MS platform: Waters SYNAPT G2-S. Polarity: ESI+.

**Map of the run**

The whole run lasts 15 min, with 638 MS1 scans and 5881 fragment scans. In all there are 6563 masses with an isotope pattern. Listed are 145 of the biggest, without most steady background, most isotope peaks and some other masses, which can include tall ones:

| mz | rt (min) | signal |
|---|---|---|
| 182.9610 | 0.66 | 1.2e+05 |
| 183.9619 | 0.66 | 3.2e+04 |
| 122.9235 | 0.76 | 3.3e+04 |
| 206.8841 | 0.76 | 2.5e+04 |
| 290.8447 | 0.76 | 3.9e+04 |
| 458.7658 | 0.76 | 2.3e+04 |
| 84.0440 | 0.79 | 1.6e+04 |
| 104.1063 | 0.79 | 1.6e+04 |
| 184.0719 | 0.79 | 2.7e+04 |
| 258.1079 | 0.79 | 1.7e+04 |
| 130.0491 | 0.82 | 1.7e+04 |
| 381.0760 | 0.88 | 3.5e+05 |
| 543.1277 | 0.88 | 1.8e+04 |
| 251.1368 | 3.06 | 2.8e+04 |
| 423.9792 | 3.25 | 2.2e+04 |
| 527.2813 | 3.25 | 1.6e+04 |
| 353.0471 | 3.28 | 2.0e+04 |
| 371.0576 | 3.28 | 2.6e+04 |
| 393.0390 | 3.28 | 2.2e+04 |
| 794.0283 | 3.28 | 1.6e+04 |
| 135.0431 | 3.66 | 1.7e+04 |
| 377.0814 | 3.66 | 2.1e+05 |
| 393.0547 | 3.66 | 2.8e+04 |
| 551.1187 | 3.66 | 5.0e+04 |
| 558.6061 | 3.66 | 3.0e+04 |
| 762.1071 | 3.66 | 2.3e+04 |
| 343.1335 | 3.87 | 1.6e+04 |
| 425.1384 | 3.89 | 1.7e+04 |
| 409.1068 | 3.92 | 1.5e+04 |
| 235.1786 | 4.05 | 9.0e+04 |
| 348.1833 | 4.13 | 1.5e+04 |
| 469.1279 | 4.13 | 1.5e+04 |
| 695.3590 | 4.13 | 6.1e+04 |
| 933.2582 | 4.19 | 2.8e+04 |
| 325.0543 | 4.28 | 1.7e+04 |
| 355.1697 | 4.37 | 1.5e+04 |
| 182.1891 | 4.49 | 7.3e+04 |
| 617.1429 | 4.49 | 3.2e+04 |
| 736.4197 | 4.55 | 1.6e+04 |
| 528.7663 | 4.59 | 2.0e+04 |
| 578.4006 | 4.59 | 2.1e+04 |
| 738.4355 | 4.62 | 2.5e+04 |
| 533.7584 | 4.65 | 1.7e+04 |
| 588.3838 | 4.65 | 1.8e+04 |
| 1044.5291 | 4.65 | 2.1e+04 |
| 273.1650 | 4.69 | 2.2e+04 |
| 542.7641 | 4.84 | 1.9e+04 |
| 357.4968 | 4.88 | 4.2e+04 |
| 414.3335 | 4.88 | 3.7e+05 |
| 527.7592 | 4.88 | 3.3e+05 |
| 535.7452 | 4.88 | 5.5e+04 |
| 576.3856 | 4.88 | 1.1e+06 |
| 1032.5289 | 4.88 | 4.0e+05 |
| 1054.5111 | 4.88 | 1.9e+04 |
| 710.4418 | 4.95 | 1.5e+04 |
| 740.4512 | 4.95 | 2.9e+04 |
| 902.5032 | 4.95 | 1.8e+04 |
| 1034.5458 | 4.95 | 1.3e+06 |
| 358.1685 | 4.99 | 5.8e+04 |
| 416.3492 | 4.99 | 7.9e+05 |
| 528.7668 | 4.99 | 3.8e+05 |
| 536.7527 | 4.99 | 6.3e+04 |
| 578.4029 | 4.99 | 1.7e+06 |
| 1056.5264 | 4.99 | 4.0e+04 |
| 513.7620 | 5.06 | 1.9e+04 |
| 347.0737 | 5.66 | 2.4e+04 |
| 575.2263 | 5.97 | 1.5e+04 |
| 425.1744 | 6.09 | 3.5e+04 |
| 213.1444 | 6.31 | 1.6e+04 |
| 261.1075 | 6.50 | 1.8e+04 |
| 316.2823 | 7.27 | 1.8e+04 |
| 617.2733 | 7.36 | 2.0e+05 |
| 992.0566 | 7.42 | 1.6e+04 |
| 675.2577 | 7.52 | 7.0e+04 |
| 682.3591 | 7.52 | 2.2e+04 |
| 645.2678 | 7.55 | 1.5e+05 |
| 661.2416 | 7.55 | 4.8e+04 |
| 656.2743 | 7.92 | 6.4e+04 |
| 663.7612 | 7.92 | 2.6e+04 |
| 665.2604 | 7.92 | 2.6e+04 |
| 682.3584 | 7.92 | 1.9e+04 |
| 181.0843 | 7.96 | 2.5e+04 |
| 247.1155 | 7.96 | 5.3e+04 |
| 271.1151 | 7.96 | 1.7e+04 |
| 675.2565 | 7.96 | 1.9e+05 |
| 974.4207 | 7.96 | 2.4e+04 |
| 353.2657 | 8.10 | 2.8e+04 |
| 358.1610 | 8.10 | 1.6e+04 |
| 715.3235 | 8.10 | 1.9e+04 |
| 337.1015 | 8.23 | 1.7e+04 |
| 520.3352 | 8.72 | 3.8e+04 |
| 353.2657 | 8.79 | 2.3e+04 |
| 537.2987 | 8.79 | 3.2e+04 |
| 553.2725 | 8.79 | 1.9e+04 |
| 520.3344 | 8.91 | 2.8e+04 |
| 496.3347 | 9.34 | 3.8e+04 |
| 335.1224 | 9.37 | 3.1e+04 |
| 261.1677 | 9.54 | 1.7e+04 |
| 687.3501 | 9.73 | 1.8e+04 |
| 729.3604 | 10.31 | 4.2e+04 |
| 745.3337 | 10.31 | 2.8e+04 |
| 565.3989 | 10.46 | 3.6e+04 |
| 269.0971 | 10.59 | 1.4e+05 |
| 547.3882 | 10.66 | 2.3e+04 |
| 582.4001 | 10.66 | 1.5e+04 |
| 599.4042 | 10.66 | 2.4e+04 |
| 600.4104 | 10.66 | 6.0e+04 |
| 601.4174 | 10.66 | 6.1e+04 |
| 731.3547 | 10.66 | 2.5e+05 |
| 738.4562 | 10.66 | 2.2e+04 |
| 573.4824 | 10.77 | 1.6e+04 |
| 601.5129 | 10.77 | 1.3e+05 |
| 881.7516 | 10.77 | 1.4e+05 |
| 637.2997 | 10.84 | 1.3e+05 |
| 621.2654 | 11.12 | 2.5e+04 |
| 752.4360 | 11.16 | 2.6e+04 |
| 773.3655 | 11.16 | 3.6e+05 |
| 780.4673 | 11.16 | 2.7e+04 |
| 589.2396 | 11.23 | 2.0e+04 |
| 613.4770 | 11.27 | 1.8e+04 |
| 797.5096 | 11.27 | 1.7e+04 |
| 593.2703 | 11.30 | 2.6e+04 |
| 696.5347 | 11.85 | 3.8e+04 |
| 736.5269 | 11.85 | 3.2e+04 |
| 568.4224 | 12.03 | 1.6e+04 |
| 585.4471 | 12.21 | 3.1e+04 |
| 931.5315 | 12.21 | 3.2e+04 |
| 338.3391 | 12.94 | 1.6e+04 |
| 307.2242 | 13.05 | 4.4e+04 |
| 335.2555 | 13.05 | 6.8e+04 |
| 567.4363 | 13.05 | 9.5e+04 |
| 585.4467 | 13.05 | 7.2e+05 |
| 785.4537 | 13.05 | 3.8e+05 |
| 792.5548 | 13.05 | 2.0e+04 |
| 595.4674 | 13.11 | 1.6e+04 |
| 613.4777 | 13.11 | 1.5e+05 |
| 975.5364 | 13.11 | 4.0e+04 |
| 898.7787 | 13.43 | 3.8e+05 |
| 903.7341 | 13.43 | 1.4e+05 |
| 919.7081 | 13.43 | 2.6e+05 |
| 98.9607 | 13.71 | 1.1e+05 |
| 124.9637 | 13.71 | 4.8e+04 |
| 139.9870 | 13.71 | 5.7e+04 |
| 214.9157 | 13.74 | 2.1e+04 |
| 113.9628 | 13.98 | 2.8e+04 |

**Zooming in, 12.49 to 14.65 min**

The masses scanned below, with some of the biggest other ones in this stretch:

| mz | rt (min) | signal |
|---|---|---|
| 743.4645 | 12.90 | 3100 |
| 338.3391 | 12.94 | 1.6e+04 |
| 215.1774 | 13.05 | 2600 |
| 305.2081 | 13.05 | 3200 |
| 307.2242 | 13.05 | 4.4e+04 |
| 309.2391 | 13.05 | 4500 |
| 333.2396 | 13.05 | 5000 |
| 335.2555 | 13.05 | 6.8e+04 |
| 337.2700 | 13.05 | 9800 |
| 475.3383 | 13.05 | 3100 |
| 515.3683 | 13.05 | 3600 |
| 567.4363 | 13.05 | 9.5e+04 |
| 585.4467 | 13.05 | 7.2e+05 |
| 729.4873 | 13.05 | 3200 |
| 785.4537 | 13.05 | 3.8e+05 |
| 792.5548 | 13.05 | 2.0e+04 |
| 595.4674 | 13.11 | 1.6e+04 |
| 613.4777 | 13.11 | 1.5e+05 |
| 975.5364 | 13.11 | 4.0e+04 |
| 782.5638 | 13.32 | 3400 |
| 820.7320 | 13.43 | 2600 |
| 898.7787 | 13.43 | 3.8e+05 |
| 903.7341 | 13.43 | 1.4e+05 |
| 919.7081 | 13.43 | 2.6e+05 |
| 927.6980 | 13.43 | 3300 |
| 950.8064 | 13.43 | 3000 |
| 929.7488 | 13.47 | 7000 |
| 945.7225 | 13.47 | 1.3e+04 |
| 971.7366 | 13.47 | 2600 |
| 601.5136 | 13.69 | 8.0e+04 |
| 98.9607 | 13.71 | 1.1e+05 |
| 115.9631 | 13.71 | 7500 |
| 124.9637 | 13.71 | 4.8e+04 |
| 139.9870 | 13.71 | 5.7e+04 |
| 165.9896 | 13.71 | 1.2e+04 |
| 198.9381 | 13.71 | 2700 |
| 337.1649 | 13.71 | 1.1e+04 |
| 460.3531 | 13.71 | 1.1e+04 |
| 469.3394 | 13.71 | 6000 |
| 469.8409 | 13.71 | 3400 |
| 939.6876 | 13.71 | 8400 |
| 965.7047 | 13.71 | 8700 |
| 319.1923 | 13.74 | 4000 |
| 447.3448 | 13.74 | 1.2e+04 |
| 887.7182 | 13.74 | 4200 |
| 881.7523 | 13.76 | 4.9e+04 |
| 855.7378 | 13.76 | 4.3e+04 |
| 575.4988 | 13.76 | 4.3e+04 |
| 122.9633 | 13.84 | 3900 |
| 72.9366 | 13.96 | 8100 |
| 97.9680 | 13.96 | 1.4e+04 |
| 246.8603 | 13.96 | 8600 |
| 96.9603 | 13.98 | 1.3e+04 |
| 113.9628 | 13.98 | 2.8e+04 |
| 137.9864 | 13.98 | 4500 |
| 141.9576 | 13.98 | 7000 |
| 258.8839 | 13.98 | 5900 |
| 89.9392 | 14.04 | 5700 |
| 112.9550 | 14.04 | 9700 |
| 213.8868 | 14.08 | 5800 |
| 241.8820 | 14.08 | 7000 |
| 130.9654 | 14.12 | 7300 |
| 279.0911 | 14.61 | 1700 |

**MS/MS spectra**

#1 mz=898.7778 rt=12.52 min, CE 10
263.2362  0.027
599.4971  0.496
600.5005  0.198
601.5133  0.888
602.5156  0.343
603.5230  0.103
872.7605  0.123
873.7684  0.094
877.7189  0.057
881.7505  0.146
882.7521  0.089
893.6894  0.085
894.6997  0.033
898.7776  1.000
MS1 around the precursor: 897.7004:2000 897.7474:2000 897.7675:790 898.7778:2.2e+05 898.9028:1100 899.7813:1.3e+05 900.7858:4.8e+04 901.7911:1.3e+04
Ion formula C57H104NO6+; adduct and structure open. (p = 1.00). Class: Glycerolipids.
Assigned peaks: 898.7776: precursor; 882.7521: C56H100NO6+; 881.7505: C57H101O6+; 603.5230: C38H69NO4+•; 601.5133: C39H69O4+

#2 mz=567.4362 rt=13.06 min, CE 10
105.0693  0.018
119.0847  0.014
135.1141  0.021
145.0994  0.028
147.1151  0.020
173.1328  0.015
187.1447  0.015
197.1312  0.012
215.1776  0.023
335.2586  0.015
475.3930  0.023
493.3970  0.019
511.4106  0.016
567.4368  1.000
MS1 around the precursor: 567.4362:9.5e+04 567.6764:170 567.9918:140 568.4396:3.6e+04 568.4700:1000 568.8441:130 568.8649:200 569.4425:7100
Ion formula C37H59O4+; adduct and structure open. Another ion of the same compound would help confirm this.

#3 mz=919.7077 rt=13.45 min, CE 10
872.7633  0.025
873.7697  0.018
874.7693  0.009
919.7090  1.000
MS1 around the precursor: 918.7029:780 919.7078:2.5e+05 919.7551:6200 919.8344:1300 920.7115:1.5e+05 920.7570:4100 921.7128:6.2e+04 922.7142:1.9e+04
This mass peaks at the same time as that of scan 1, and together they fit one molecule, C57H100O6, as [M+NH4]+ there and [M+K]+ here. The ion is then C57H100KO6+.

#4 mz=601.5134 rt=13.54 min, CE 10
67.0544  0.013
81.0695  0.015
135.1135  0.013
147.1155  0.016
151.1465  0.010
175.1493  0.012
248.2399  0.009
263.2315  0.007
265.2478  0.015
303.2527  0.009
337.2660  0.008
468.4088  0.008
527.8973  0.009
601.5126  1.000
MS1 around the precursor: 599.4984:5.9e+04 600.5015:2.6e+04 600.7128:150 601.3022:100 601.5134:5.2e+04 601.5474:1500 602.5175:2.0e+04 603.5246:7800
Best ion formula, uncertain: C39H69O4+. This scan alone may not settle the call.

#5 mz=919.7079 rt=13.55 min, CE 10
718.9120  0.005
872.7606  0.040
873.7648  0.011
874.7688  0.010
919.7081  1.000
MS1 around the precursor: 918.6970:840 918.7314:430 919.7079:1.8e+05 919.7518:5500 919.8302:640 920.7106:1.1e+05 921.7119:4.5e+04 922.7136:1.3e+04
This mass peaks at the same time as that of scan 1, and the two masses fit one molecule, C57H100O6, as [M+NH4]+ there and [M+K]+ here. The ion is then C57H100KO6+.

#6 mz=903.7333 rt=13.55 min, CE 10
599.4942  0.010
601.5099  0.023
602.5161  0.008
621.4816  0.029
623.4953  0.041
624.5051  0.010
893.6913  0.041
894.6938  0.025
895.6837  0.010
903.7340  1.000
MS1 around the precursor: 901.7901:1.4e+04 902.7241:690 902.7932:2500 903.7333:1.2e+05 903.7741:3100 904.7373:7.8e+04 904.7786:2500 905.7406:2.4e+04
This mass peaks at the same time as that of scan 1, and the two masses fit one molecule, C57H100O6, as [M+NH4]+ there and [M+Na]+ here. So this ion is probably C57H100NaO6+.

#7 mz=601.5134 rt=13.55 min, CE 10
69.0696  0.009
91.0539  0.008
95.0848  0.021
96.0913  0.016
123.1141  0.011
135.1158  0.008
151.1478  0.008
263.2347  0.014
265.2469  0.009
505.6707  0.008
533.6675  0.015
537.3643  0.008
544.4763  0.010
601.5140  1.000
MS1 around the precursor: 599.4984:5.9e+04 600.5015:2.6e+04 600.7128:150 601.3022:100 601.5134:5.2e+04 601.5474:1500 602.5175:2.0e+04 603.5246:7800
Best ion formula, uncertain: C39H69O4+. This scan alone may not settle the call.

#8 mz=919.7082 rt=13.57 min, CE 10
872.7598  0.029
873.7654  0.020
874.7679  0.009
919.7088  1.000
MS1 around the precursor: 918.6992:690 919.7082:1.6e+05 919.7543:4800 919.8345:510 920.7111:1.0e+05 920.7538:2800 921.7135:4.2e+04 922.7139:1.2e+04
Elutes with scan 6, and the two masses fit one molecule, C57H100O6, as [M+Na]+ there and [M+K]+ here. That would make the ion C57H100KO6+.

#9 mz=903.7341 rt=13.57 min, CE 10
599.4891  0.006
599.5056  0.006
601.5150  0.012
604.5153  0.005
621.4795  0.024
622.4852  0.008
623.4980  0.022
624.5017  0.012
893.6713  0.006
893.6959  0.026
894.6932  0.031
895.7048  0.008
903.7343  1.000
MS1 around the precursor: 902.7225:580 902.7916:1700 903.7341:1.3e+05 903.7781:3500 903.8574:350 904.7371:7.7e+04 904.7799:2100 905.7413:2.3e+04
This mass peaks at the same time as that of scan 1, and the two masses fit one molecule, C57H100O6, as [M+NH4]+ there and [M+Na]+ here. So this ion is probably C57H100NaO6+.

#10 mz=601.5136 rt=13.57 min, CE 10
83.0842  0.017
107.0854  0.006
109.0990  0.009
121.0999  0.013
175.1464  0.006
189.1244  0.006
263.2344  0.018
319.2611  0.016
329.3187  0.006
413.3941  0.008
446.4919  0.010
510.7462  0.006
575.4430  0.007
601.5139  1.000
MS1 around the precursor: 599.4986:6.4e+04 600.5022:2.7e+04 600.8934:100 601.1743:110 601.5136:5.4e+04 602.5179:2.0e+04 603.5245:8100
Ion C39H69O4+, likely [M+H-H2O]+ of C39H70O5; structure open. (p = 0.74).
Assigned peaks: 601.5139: precursor; 329.3187: C24H41+; 319.2611: C21H35O2+; 263.2344: C18H31O+; 175.1464: C13H19+; 121.0999: C9H13+; 107.0854: C8H11+; 83.0842: C6H11+

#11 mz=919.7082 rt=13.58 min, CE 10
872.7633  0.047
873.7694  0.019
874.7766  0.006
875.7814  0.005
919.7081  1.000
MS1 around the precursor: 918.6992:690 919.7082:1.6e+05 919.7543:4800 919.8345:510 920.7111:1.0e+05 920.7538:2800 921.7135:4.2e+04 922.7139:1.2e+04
Elutes with scan 6, and together they fit one molecule, C57H100O6, as [M+Na]+ there and [M+K]+ here. The ion is then C57H100KO6+.

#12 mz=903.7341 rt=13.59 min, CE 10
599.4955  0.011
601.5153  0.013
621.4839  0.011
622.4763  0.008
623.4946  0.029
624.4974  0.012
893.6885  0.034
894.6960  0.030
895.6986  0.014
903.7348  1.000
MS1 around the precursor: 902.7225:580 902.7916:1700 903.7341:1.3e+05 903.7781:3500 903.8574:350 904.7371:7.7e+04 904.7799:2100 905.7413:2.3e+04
This mass peaks at the same time as that of scan 1, and the two masses fit one molecule, C57H100O6, as [M+NH4]+ there and [M+Na]+ here. So this ion is probably C57H100NaO6+.

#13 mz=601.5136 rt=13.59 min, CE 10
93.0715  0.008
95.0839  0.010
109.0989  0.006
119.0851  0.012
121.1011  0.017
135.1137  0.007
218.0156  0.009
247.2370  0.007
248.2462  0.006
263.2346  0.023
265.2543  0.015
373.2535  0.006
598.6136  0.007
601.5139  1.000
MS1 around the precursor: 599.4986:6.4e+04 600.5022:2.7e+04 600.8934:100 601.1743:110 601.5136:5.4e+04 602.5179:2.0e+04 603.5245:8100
Best ion formula, uncertain: C39H69O4+.

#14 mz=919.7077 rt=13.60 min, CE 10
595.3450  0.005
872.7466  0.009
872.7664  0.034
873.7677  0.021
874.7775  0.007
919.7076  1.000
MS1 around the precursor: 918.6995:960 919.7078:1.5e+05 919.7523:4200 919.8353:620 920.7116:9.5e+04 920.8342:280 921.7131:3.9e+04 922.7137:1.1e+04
Appears at about the same time as scan 6, and the two masses fit one molecule, C57H100O6, as [M+Na]+ there and [M+K]+ here. The ion is then C57H100KO6+.

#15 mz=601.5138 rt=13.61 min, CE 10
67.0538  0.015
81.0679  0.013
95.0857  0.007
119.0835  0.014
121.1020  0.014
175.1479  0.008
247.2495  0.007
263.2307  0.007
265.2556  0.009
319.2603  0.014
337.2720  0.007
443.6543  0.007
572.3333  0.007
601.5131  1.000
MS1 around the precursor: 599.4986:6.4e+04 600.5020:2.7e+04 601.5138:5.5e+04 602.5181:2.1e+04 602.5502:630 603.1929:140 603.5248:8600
Best ion formula, uncertain: C39H69O4+.

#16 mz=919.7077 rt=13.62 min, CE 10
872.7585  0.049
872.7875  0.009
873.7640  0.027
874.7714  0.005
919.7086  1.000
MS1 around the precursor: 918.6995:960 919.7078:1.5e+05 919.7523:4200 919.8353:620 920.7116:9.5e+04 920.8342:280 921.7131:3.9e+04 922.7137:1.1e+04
Appears at about the same time as scan 6, and together they fit one molecule, C57H100O6, as [M+Na]+ there and [M+K]+ here. The ion is then C57H100KO6+.

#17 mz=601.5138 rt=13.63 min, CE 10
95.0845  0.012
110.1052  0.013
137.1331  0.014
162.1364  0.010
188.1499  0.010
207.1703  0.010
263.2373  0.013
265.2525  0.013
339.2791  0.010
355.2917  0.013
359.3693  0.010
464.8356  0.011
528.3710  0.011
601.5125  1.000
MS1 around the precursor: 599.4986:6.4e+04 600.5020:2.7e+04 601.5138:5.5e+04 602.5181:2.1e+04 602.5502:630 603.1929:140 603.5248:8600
Best ion formula, uncertain: C39H69O4+. This scan alone may not settle the call.

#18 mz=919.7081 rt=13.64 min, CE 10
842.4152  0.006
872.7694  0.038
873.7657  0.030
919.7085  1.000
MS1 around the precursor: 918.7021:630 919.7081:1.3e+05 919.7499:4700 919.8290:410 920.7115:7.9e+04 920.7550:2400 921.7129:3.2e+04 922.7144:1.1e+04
Appears at about the same time as scan 6, and together they fit one molecule, C57H100O6, as [M+Na]+ there and [M+K]+ here. So this ion is probably C57H100KO6+.

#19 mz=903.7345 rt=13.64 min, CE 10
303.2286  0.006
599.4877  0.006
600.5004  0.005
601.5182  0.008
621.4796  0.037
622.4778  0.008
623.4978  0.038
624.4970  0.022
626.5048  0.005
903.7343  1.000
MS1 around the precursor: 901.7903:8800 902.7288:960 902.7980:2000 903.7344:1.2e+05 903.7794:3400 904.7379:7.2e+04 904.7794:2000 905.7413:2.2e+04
This mass peaks at the same time as that of scan 1, and together they fit one molecule, C57H100O6, as [M+NH4]+ there and [M+Na]+ here. That would make the ion C57H100NaO6+.
Assigned peaks: 903.7343: precursor; 621.4796: C39H66NaO4+; 303.2286: C18H32NaO2+

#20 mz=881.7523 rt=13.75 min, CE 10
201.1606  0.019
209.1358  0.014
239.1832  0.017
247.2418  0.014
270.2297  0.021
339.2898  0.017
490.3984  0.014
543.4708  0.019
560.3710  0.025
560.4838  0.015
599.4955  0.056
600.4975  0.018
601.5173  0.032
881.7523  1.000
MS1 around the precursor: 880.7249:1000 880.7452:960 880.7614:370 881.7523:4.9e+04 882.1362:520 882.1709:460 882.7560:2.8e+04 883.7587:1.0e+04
Best ion formula, uncertain: C57H101O6+. This scan alone may not settle the call.

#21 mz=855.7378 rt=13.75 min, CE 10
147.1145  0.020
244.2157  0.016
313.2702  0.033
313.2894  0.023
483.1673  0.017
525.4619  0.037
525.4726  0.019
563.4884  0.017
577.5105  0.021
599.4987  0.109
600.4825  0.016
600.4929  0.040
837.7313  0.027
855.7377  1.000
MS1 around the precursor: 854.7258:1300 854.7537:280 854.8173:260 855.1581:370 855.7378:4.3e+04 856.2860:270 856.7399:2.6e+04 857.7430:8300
Ion C55H99O6+, likely [M+H]+ of C55H98O6; structure open.

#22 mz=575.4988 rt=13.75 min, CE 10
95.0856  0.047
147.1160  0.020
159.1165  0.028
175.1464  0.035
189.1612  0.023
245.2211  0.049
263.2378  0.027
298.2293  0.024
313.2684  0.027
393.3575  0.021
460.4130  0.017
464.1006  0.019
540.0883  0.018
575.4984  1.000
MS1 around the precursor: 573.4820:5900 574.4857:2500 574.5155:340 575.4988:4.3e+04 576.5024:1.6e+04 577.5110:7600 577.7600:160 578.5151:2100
Best ion formula, uncertain: C37H67O4+.

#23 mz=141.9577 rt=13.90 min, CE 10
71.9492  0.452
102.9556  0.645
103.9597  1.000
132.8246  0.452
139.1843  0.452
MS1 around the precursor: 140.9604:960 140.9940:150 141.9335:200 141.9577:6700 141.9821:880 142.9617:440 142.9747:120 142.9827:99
Likely inorganic or metal-containing ion. This scan alone may not settle the call. (p = 0.78)

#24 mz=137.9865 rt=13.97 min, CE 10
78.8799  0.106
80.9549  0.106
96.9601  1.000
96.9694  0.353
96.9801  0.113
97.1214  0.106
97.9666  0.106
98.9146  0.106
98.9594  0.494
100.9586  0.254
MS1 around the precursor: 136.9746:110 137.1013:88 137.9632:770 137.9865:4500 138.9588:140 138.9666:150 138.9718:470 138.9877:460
Likely inorganic or metal-containing ion. This scan alone may not settle the call. (p = 0.78)

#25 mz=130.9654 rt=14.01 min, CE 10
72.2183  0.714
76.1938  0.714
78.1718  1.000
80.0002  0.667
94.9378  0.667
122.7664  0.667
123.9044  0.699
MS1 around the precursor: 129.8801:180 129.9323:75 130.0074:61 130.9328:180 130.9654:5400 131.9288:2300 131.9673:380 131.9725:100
Likely inorganic or metal-containing ion. This scan alone may not settle the call. (p = 0.75)

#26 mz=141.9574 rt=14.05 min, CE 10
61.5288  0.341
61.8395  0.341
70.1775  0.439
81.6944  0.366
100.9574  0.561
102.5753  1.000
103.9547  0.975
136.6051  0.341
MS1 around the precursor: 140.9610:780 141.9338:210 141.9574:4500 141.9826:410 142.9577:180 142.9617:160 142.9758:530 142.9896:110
Likely inorganic or metal-containing ion. This scan alone may not settle the call. (p = 0.74)

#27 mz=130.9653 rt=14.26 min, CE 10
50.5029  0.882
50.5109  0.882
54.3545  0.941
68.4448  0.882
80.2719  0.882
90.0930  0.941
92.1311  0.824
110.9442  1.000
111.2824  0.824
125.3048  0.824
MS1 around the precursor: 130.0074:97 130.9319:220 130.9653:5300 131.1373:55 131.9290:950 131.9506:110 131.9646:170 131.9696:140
Likely inorganic or metal-containing ion. This scan alone may not settle the call. (p = 0.69)

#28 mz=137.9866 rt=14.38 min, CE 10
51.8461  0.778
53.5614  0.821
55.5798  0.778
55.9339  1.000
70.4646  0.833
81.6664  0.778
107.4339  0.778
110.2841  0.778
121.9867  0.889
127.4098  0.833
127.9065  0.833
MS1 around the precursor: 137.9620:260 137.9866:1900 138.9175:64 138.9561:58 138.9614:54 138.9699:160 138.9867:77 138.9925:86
Likely inorganic or metal-containing ion. This scan alone may not settle the call. (p = 0.78)

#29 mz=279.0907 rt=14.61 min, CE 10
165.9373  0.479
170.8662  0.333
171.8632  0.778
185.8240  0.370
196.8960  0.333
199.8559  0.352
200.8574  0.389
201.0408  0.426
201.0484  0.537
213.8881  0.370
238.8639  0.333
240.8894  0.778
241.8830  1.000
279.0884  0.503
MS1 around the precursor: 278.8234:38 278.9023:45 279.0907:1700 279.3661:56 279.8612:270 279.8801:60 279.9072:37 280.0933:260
Best ion formula, uncertain: C18H16OP+. This scan alone may not settle the call. Much of the strong signal is not assigned to this ion.

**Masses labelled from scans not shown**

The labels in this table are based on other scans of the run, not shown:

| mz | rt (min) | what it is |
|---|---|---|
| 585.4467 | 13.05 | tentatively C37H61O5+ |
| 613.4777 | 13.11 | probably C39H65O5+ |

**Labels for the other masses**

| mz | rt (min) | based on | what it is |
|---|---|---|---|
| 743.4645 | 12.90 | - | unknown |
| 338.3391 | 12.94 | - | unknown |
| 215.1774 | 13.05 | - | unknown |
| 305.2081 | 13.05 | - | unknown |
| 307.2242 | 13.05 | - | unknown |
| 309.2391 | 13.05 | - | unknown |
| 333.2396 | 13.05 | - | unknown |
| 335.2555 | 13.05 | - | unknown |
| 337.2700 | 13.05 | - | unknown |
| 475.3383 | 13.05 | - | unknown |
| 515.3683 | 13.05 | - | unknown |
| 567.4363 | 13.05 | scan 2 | probably C37H59O4+ |
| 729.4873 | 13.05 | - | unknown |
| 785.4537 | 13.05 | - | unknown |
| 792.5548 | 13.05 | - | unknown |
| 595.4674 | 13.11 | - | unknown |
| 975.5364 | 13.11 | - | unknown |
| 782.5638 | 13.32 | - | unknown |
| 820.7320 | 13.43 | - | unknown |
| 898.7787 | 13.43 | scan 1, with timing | probably [M+NH4]+ of the molecule that gives 903.7341 (C57H100O6) |
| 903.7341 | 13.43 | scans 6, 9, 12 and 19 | probably C57H100O6 [M+Na]+ |
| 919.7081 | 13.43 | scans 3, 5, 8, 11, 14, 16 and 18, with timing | probably [M+K]+ of the molecule that gives 903.7341 (C57H100O6) |
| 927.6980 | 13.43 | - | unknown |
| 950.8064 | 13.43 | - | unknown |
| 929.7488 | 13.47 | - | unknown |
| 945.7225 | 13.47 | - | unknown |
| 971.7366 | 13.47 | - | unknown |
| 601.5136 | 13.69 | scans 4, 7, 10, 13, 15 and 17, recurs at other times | probably C39H70O5 [M+H-H2O]+ (perhaps background, or a peak's tail) |
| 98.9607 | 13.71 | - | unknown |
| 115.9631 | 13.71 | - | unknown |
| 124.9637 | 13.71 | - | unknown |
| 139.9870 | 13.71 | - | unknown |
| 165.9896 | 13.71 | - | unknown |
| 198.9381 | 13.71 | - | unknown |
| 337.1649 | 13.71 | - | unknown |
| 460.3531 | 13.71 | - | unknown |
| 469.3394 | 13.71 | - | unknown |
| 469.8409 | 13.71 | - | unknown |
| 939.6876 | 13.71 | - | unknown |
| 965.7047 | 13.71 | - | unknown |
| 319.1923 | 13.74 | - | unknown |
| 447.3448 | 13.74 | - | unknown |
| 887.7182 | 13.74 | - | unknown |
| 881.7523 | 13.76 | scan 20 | tentatively C57H101O6+ |
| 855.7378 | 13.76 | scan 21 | probably C55H98O6 [M+H]+ |
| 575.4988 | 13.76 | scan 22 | tentatively C37H67O4+ |
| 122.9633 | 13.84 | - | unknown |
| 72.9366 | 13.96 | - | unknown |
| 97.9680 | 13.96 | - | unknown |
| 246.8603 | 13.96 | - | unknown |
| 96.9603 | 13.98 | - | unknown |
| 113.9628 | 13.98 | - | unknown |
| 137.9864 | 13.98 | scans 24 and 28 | probably an inorganic or metal-containing ion |
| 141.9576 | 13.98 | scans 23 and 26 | probably an inorganic or metal-containing ion |
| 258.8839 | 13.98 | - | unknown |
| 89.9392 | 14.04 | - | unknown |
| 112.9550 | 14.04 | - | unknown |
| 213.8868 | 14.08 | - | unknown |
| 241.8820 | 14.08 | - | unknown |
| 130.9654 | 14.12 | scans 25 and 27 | probably an inorganic or metal-containing ion |
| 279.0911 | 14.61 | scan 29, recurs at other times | tentatively C18H16OP+ (the spectrum may be mixed) (perhaps background, or a peak's tail) |

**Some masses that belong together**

- At 13.43 min, 3 masses probably come from one molecule, C57H100O6: 903.7341 [M+Na]+, 898.7787 [M+NH4]+ and 919.7081 [M+K]+.